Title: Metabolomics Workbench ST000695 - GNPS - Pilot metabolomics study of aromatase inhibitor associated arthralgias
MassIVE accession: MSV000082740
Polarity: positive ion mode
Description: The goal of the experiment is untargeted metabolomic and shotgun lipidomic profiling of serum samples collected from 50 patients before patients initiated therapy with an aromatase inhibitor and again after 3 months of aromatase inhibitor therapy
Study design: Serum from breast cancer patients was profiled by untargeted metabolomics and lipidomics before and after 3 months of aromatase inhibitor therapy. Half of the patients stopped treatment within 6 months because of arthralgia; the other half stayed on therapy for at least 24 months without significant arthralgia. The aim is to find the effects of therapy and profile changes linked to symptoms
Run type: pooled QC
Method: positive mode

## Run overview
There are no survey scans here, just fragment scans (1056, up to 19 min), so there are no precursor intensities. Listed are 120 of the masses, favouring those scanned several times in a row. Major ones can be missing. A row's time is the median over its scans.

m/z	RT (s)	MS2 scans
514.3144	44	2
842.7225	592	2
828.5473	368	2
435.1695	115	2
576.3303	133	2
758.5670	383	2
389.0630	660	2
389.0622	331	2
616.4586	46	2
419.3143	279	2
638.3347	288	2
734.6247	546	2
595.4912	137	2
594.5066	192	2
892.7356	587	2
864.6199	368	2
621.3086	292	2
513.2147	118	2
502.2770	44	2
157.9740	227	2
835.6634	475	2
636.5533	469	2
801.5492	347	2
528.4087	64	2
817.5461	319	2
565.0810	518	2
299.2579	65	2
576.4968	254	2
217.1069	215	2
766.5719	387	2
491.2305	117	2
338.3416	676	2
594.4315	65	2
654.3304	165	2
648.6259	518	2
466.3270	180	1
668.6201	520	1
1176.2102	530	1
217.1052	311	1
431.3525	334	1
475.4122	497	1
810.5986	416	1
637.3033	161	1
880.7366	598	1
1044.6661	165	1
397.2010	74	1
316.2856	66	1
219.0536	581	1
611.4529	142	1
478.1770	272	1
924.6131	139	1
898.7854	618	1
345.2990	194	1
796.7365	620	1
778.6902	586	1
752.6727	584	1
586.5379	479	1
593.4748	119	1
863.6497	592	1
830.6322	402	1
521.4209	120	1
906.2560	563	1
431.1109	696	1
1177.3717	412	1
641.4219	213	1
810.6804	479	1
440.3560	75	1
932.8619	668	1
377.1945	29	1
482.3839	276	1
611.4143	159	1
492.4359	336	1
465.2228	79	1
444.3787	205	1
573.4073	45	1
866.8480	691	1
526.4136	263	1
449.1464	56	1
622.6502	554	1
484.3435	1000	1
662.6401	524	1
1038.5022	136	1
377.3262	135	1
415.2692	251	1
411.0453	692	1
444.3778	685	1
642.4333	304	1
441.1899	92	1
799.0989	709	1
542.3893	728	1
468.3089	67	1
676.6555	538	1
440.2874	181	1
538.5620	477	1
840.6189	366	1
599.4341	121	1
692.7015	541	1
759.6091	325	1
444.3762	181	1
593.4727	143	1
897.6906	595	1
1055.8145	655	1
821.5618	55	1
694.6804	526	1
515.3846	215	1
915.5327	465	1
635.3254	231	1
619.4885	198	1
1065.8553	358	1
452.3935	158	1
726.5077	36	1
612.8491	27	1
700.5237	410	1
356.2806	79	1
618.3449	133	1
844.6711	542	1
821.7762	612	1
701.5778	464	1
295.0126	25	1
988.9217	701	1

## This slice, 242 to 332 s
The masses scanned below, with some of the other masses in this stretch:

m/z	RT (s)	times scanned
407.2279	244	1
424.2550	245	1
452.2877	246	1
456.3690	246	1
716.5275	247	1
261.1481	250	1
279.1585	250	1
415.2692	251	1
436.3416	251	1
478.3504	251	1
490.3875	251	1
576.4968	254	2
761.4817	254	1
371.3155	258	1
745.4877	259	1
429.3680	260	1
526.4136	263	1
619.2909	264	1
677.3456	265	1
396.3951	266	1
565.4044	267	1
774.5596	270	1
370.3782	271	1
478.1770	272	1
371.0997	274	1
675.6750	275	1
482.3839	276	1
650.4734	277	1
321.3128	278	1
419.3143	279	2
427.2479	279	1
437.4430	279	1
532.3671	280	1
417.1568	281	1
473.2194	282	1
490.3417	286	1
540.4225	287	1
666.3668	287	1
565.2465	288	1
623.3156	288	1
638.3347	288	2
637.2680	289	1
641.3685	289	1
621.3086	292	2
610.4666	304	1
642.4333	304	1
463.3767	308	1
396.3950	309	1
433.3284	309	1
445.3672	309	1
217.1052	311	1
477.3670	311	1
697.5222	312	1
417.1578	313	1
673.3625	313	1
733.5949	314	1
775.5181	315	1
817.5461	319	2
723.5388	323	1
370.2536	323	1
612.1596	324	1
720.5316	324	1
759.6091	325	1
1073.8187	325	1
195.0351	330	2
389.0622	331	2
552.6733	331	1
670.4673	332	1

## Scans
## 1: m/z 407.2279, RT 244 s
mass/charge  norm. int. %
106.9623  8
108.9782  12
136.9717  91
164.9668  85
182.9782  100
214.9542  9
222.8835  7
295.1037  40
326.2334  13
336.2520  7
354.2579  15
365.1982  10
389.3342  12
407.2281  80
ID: Likely formula C20H38O4S2 ([M+H]+, ion C20H39O4S2+). (p = 0.91).
Fragment ions:
  106.9623 C2H3OS2+
  108.9782 C2H5OS2+
  136.9717 C3H5O2S2+
  164.9668 C4H5O3S2+
  182.9782 C4H7O4S2+
  295.1037 C12H23O4S2+ (loss of C8H16)
  407.2281 C20H39O4S2+ precursor
Ranked candidates for C20H38O4S2 [M+H]+:
  CCCCC(CC)COC(=O)CSSCC(=O)OCC(CC)CCCC 0.36
  CCCCC(C)CCOC(=O)CSSCC(=O)OCCC(C)CCCC 0.05
  CC(C)CCC(C)COC(=O)CSSCC(=O)OCC(C)CCC(C)C 0.05
  octyl 2-[(2-octoxy-2-oxoethyl)disulfanyl]acetate, CCCCCCCCOC(=O)CSSCC(=O)OCCCCCCCC 0.04
  CCCC(C)C(C)COC(=O)CSSCC(=O)OCC(C)C(C)CCC 0.04
  not listed 0.46

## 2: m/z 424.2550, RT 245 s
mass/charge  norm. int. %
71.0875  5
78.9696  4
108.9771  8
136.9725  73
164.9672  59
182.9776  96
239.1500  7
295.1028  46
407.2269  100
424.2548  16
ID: Comes out with scan 1, and the two masses fit one molecule, C20H38O4S2, as [M+H]+ there and [M+NH4]+ here. The ion is then C20H42NO4S2+.
Fragment ions:
  108.9771 C2H5OS2+
  136.9725 C3H5O2S2+
  164.9672 C4H5O3S2+
  182.9776 C4H7O4S2+
  295.1028 C12H23O4S2+ (loss of C8H19N)
  407.2269 C20H39O4S2+ (loss of NH3)
  424.2548 C20H42NO4S2+ precursor
Ranked candidates for C20H38O4S2 [M+NH4]+:
  CCCCC(CC)COC(=O)CSSCC(=O)OCC(CC)CCCC 0.29
  CC(C)CCCCCOC(=O)CSSCC(=O)OCCCCCC(C)C 0.14
  octyl 2-[(2-octoxy-2-oxoethyl)disulfanyl]acetate, CCCCCCCCOC(=O)CSSCC(=O)OCCCCCCCC 0.07
  CCCCC(C)CCOC(=O)CSSCC(=O)OCCC(C)CCCC 0.04
  CC(C)CCC(C)COC(=O)CSSCC(=O)OCC(C)CCC(C)C 0.03
  not listed 0.43

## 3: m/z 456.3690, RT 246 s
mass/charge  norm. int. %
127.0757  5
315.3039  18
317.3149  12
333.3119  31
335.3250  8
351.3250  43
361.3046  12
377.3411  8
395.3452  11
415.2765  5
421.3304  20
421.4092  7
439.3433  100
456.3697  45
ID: Likely formula C26H46O5 ([M+NH4]+, ion C26H50NO5+). (p = 0.96).
Fragment ions:
  127.0757 C7H11O2+
  315.3039 C23H39+
  351.3250 C23H43O2+ (loss of C3H7NO3)
  377.3411 C25H45O2+ (loss of CH5NO3)
  421.3304 C26H45O4+ (loss of H2O + NH3)
  439.3433 C26H47O5+ (loss of NH3)
  456.3697 C26H50NO5+ precursor
Ranked candidates for C26H46O5 [M+NH4]+:
  CCCCCCCCCCCCCCCCCC=C1CC(CO)(COC(C)=O)OC1=O 0.46
  not listed 0.54

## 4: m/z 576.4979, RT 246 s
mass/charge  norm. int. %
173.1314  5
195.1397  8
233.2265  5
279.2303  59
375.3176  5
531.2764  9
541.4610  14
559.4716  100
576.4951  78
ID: Likely formula C36H62O4 ([M+NH4]+, ion C36H66NO4+). (p = 0.94).
Fragment ions:
  173.1314 C13H17+
  233.2265 C17H29+
  279.2303 C18H31O2+
  541.4610 C36H61O3+ (loss of H2O + NH3)
  559.4716 C36H63O4+ (loss of NH3)
  576.4951 C36H66NO4+ precursor

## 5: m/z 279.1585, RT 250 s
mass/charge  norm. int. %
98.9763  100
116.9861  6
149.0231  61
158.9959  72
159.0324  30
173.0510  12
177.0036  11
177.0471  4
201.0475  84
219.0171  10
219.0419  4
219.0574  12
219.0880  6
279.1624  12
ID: Ion formula probably C16H23O4+. Possibly formed in the source. Some main peaks are unassigned, so the spectrum may be mixed.

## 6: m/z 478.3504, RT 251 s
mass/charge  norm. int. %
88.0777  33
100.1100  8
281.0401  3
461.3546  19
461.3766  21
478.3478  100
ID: The ion is C26H49NNaO5+. This ion alone may not settle the call.

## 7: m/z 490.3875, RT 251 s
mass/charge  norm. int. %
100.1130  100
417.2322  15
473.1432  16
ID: Ion formula probably C30H52NO4+. (p = 0.80).
Fragment ions:
  100.1130 C6H14N+

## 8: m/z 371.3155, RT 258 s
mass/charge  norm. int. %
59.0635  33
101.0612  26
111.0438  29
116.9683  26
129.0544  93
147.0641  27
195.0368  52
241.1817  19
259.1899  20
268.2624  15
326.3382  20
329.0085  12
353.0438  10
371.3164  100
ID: Likely Di(2-ethylhexyl) adipate, CCCCC(CC)COC(=O)CCCCC(=O)OCC(CC)CCCC (C22H42O4, [M+H]+).

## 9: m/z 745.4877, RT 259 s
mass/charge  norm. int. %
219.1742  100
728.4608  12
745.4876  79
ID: Tentatively CC(C)(C)c1cc(Cn2c(=O)n(Cc3cc(C(C)(C)C)c(O)c(C(C)(C)C)c3)c(=O)n(Cc3cc(C(C)(C)C)c(O)c(C(C)(C)C)c3)c2=O)ccc1O (C44H61N3O6, [M+NH4]+). (p = 0.67). Likely class: Benzene and substituted derivatives.
Fragment ions:
  219.1742 C15H23O+
  728.4608 C44H62N3O6+ (loss of NH3)
  745.4876 C44H65N4O6+ precursor
Ranked candidates for C44H61N3O6 [M+NH4]+:
  CC(C)(C)c1cc(Cn2c(=O)n(Cc3cc(C(C)(C)C)c(O)c(C(C)(C)C)c3)c(=O)n(Cc3cc(C(C)(C)C)c(O)c(C(C)(C)C)c3)c2=O)ccc1O 0.67
  not listed 0.33

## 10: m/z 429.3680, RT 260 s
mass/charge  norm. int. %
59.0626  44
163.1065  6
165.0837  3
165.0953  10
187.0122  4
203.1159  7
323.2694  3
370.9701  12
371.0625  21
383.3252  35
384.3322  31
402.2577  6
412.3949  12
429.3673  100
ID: Ion formula probably C24H49N2O4+. This ion alone may not settle the call.

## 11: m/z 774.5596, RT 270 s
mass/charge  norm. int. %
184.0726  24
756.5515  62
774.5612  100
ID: Ion formula probably C42H81NO9P+. (p = 0.52).
Fragment ions:
  184.0726 C5H15NO4P+
  756.5515 C42H79NO8P+ (loss of H2O)
  774.5612 C42H81NO9P+ precursor

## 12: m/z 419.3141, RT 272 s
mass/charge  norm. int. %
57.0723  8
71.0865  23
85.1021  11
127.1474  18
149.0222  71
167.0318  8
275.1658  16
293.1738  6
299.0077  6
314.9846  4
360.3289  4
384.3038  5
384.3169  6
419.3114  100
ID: [M+H]+ of C26H42O4; probably Diisononyl phthalate, CC(C)CCCCCCOC(=O)c1ccccc1C(=O)OCCCCCCC(C)C or a near isomer. (p = 0.73). Likely class: Benzene and substituted derivatives.
Fragment ions:
  71.0865 C5H11+
  85.1021 C6H13+
  127.1474 C9H19+
  149.0222 C8H5O3+
  275.1658 C17H23O3+ (loss of C9H20O)
  293.1738 C17H25O4+ (loss of C9H18)
  419.3114 C26H43O4+ precursor

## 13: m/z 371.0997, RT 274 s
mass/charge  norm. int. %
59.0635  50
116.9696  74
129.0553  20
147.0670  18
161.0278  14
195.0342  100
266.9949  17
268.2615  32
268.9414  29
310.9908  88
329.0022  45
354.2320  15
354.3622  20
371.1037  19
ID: Likely siloxane background ion. This scan alone may not settle the call. (p = 0.93)

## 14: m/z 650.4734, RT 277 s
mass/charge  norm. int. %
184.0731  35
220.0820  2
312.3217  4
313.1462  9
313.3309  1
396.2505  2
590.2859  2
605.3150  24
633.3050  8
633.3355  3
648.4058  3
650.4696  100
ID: [M+H]+ of PC 26:0, C34H68NO8P (rule-based lipid annotation).
Fragment ions:
  184.0731 C5H15NO4P+
  396.2505 C18H39NO6P+
  650.4696 C34H69NO8P+ precursor

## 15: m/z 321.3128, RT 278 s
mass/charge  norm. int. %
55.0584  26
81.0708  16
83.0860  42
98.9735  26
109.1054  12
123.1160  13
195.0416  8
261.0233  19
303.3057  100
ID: Likely formula C22H40O ([M+H]+, ion C22H41O+). (p = 0.70).
Fragment ions:
  81.0708 C6H9+
  83.0860 C6H11+
  123.1160 C9H15+ (loss of C13H26O)
  303.3057 C22H39+ (loss of H2O)

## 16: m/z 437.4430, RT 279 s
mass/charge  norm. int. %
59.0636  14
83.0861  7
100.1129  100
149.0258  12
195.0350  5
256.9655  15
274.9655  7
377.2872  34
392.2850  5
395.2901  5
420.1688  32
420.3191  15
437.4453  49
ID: Likely formula C28H56N2O ([M+H]+, ion C28H57N2O+).

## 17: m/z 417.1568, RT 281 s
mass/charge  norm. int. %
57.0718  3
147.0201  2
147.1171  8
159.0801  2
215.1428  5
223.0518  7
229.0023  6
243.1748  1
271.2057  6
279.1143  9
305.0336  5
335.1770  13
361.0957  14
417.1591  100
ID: Likely CC(C)(C)c1ccc(OP2OCC3(COP(O)OC3)CO2)c(C(C)(C)C)c1 (C19H30O6P2, [M+H]+). (p = 0.79).
Fragment ions:
  147.0201 C5H8O3P+
  147.1171 C11H15+
  159.0801 C11H11O+
  215.1428 C15H19O+
  223.0518 C11H12O3P+ (loss of C8H19O3P)
  229.0023 C5H11O6P2+ (loss of C14H20)
  243.1748 C17H23O+ (loss of C2H8O5P2)
  305.0336 C11H15O6P2+ (loss of C8H16)
  335.1770 C19H28O3P+ (loss of H3O3P)
  361.0957 C15H23O6P2+ (loss of C4H8)
  417.1591 C19H31O6P2+ precursor
Ranked candidates for C19H30O6P2 [M+H]+:
  CC(C)(C)c1ccc(OP2OCC3(COP(O)OC3)CO2)c(C(C)(C)C)c1 0.79
  not listed 0.21

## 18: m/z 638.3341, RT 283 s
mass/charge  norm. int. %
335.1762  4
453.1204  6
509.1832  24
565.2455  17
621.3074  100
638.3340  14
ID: Ion formula probably C33H54NO7P2+. (p = 0.59).
Fragment ions:
  453.1204 C21H27O7P2+ (loss of C12H27N)
  509.1832 C25H35O7P2+ (loss of C8H19N)
  565.2455 C29H43O7P2+ (loss of C4H11N)
  621.3074 C33H51O7P2+ (loss of NH3)
  638.3340 C33H54NO7P2+ precursor
Ranked candidates for C33H50O7P2 [M+NH4]+:
  CC(C)(C)c1ccc(OP2OCC3(CO2)COP(=O)(Oc2ccc(C(C)(C)C)cc2C(C)(C)C)OC3)c(C(C)(C)C)c1 0.39
  not listed 0.61

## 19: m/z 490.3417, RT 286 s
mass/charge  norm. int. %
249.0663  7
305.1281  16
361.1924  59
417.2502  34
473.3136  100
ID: Ion formula probably C29H49NO3P+. (p = 0.78). Likely class: Benzene and substituted derivatives.
Fragment ions:
  249.0663 C13H14O3P+
  305.1281 C17H22O3P+ (loss of C12H27N)
  361.1924 C21H30O3P+ (loss of C8H19N)
  473.3136 C29H46O3P+ (loss of NH3)

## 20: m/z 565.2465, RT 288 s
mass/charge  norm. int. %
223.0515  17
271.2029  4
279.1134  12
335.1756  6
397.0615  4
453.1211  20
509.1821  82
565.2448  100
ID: Ion formula probably C29H43O7P2+. (p = 0.58).
Fragment ions:
  223.0515 C11H12O3P+
  397.0615 C17H19O7P2+ (loss of C12H24)
  453.1211 C21H27O7P2+ (loss of C8H16)
  509.1821 C25H35O7P2+ (loss of C4H8)
  565.2448 C29H43O7P2+ precursor

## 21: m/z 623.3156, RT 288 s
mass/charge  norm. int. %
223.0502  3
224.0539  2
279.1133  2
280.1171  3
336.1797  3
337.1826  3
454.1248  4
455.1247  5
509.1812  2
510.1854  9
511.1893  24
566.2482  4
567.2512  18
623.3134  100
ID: Ion formula probably C33H51O7P2+. The selected precursor is its M+2 isotope peak.

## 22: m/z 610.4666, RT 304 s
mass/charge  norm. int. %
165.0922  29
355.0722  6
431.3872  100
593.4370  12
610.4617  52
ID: [M+NH4]+ of C35H60O7; a weak lead is Cc1c(C)c2c(c(C)c1OC1OC(CO)C(O)C(O)C1O)CCC(C)(CCCC(C)CCCC(C)CCCC(C)C)O2 or something close to it. (p = 0.68).
Fragment ions:
  165.0922 C10H13O2+
  431.3872 C29H51O2+ (loss of C6H13NO5)
  593.4370 C35H61O7+ (loss of NH3)
  610.4617 C35H64NO7+ precursor

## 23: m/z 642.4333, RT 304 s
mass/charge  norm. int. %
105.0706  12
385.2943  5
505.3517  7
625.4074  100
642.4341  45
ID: Ion formula probably C38H60NO7+. (p = 0.51).
Fragment ions:
  105.0706 C8H9+
  385.2943 C22H41O5+
  505.3517 C30H49O6+ (loss of C8H11NO)
  625.4074 C38H57O7+ (loss of NH3)
  642.4341 C38H60NO7+ precursor
Ranked candidates for C38H56O7 [M+NH4]+:
  CCCCCCCCCCCCCCCC(=O)OCC(O)C1OC(c2ccc(C)cc2)OC2COC(c3ccc(C)cc3)OC21 (in silico) 0.10
  not listed 0.90

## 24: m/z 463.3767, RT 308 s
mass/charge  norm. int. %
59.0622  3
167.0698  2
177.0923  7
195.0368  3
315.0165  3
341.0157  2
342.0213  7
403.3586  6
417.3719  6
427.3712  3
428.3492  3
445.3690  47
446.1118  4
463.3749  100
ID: Likely formula C29H50O4 ([M+H]+, ion C29H51O4+). (p = 0.73).
Fragment ions:
  167.0698 C9H11O3+
  177.0923 C11H13O2+
  403.3586 C27H47O2+ (loss of C2H4O2)
  417.3719 C28H49O2+ (loss of CH2O2)
  445.3690 C29H49O3+ (loss of H2O)
  463.3749 C29H51O4+ precursor
Ranked candidates for C29H50O4 [M+H]+:
  Alpha-Tocospiro A, CC(=O)C1(O)C(C)=C(C)C(=O)C12CCC(C)(CCCC(C)CCCC(C)CCCC(C)C)O2 0.21
  CC(=O)C12OC(C)(CCCC(C)CCCC(C)CCCC(C)C)CCC1(O)C(=O)C(C)=C2C 0.16
  CC1=C(C)C(=O)C2(CCC(C)(O)CCCC(C)CCCC(C)CCCC(C)C)OC2(C)C1=O 0.09
  CCCCCCCCCCCCCCCCC(C)(O)CCC12OC1(C)C(=O)C(C)=C(C)C2=O 0.04
  not listed 0.50

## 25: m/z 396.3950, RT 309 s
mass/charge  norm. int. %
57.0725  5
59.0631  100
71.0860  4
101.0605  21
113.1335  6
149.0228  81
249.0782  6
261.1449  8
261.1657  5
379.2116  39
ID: Low-mass fragments fit 113.1335 C8H17+, 101.0605 C5H9O2+.

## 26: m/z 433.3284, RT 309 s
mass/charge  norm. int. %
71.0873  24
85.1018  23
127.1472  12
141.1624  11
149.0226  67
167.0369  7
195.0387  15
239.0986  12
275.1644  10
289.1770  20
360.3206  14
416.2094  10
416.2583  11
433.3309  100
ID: Likely formula C27H44O4 ([M+H]+, ion C27H45O4+). This scan alone may not settle the call. (p = 0.75).
Fragment ions:
  85.1018 C6H13+
  127.1472 C9H19+
  141.1624 C10H21+
  149.0226 C8H5O3+
  275.1644 C17H23O3+ (loss of C10H22O)
  433.3309 C27H45O4+ precursor

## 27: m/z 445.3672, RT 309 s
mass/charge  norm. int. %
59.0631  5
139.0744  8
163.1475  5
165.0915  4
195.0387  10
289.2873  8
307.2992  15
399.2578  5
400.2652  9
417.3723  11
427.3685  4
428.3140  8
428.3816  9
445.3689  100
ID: Ion formula probably C29H49O3+.

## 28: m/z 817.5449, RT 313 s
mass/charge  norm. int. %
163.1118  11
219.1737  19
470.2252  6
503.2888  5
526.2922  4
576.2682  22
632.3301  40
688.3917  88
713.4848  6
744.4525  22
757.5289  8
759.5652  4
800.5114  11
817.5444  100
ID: Ion formula probably C48H73N4O7+. This scan alone may not settle the call. (p = 0.64).
Fragment ions:
  163.1118 C11H15O+
  219.1737 C15H23O+
  470.2252 C25H32N3O6+
  576.2682 C32H38N3O7+
  632.3301 C36H46N3O7+ (loss of C12H27N)
  688.3917 C40H54N3O7+ (loss of C8H19N)
  744.4525 C44H62N3O7+ (loss of C4H11N)
  757.5289 C46H69N4O5+ (loss of C2H4O2)
  817.5444 C48H73N4O7+ precursor

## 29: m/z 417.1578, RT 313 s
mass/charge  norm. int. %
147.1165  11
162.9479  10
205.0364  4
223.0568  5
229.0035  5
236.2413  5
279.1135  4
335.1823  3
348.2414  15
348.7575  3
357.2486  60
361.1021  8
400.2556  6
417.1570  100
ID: Ion formula probably C19H31O6P2+.

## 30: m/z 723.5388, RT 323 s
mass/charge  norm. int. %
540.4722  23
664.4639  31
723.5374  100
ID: Tentatively the lipid SM 34:2;O2 (C39H77N2O6P, [M+Na]+). (p = 0.56).
Fragment ions:
  664.4639 C36H68NNaO6P+ (loss of C3H9N)
  723.5374 C39H77N2NaO6P+ precursor

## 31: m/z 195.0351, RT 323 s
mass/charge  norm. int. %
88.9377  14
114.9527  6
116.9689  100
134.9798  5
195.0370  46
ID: Likely inorganic or metal-containing ion. (p = 0.80)

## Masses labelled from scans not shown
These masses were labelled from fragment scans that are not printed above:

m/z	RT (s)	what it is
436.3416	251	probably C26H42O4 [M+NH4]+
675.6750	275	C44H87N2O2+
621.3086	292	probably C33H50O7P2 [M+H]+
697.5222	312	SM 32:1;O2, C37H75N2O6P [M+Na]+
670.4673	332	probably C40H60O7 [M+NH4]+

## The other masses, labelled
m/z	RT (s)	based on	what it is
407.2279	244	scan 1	probably C20H38O4S2 [M+H]+
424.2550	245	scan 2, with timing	probably [M+NH4]+ of the molecule that gives 407.2279 (C20H38O4S2)
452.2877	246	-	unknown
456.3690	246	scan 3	probably C26H46O5 [M+NH4]+
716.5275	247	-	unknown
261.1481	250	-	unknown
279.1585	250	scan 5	tentatively C16H23O4+ (the spectrum may be mixed)
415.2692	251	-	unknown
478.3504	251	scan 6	probably C26H49NNaO5+
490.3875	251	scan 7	tentatively C30H52NO4+
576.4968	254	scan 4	probably C36H62O4 [M+NH4]+
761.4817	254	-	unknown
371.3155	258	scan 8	likely Di(2-ethylhexyl) adipate, C22H42O4 [M+H]+, usually a lab contaminant
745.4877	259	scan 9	tentatively CC(C)(C)c1cc(Cn2c(=O)n(Cc3cc(C(C)(C)C)c(O)c(C(C)(C)C)c3)c(=O)n(Cc3cc(C(C)(C)C)c(O)c(C(C)(C)C)c3)c2=O)ccc1O, C44H61N3O6 [M+NH4]+, usually a lab contaminant
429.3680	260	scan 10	tentatively C24H49N2O4+
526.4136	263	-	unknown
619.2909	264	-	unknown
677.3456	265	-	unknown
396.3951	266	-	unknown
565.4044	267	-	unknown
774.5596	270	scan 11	tentatively C42H81NO9P+
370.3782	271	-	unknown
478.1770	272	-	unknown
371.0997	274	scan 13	probably a siloxane background ion
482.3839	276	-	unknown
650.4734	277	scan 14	PC 26:0, C34H68NO8P [M+H]+
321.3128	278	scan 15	probably C22H40O [M+H]+
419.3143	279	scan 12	likely Diisononyl phthalate or an isomer, C26H42O4 [M+H]+, usually a lab contaminant
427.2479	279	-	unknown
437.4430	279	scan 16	probably C28H56N2O [M+H]+
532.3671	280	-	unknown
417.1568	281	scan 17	likely CC(C)(C)c1ccc(OP2OCC3(COP(O)OC3)CO2)c(C(C)(C)C)c1, C19H30O6P2 [M+H]+, usually a lab contaminant
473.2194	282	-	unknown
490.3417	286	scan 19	tentatively C29H49NO3P+
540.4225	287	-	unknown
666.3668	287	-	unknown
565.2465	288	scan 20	tentatively C29H43O7P2+
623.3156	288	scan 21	perhaps an isotope peak of C33H51O7P2+
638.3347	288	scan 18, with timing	probably [M+NH4]+ of the molecule that gives 621.3086 (C33H50O7P2)
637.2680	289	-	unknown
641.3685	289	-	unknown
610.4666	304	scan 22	tentatively Cc1c(C)c2c(c(C)c1OC1OC(CO)C(O)C(O)C1O)CCC(C)(CCCC(C)CCCC(C)CCCC(C)C)O2 or an isomer, C35H60O7 [M+NH4]+
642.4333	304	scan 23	tentatively C38H60NO7+
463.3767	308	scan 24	probably C29H50O4 [M+H]+
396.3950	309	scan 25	unknown
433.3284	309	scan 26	probably C27H44O4 [M+H]+
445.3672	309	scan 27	tentatively C29H49O3+
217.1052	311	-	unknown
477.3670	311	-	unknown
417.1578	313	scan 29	tentatively C19H31O6P2+
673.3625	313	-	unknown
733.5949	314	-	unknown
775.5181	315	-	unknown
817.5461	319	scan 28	tentatively C48H73N4O7+
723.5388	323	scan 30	tentatively SM 34:2;O2, C39H77N2O6P [M+Na]+
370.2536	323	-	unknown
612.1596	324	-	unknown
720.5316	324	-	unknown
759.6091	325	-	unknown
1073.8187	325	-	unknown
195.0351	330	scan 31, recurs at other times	probably an inorganic or metal-containing ion (perhaps background, or a peak's tail)
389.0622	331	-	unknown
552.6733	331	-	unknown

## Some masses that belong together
- At 244 s, 2 masses probably come from one molecule, C20H38O4S2: 407.2279 [M+H]+ and 424.2550 [M+NH4]+.
- At 292 s, 2 masses probably come from one molecule, C33H50O7P2: 621.3086 [M+H]+ and 638.3347 [M+NH4]+.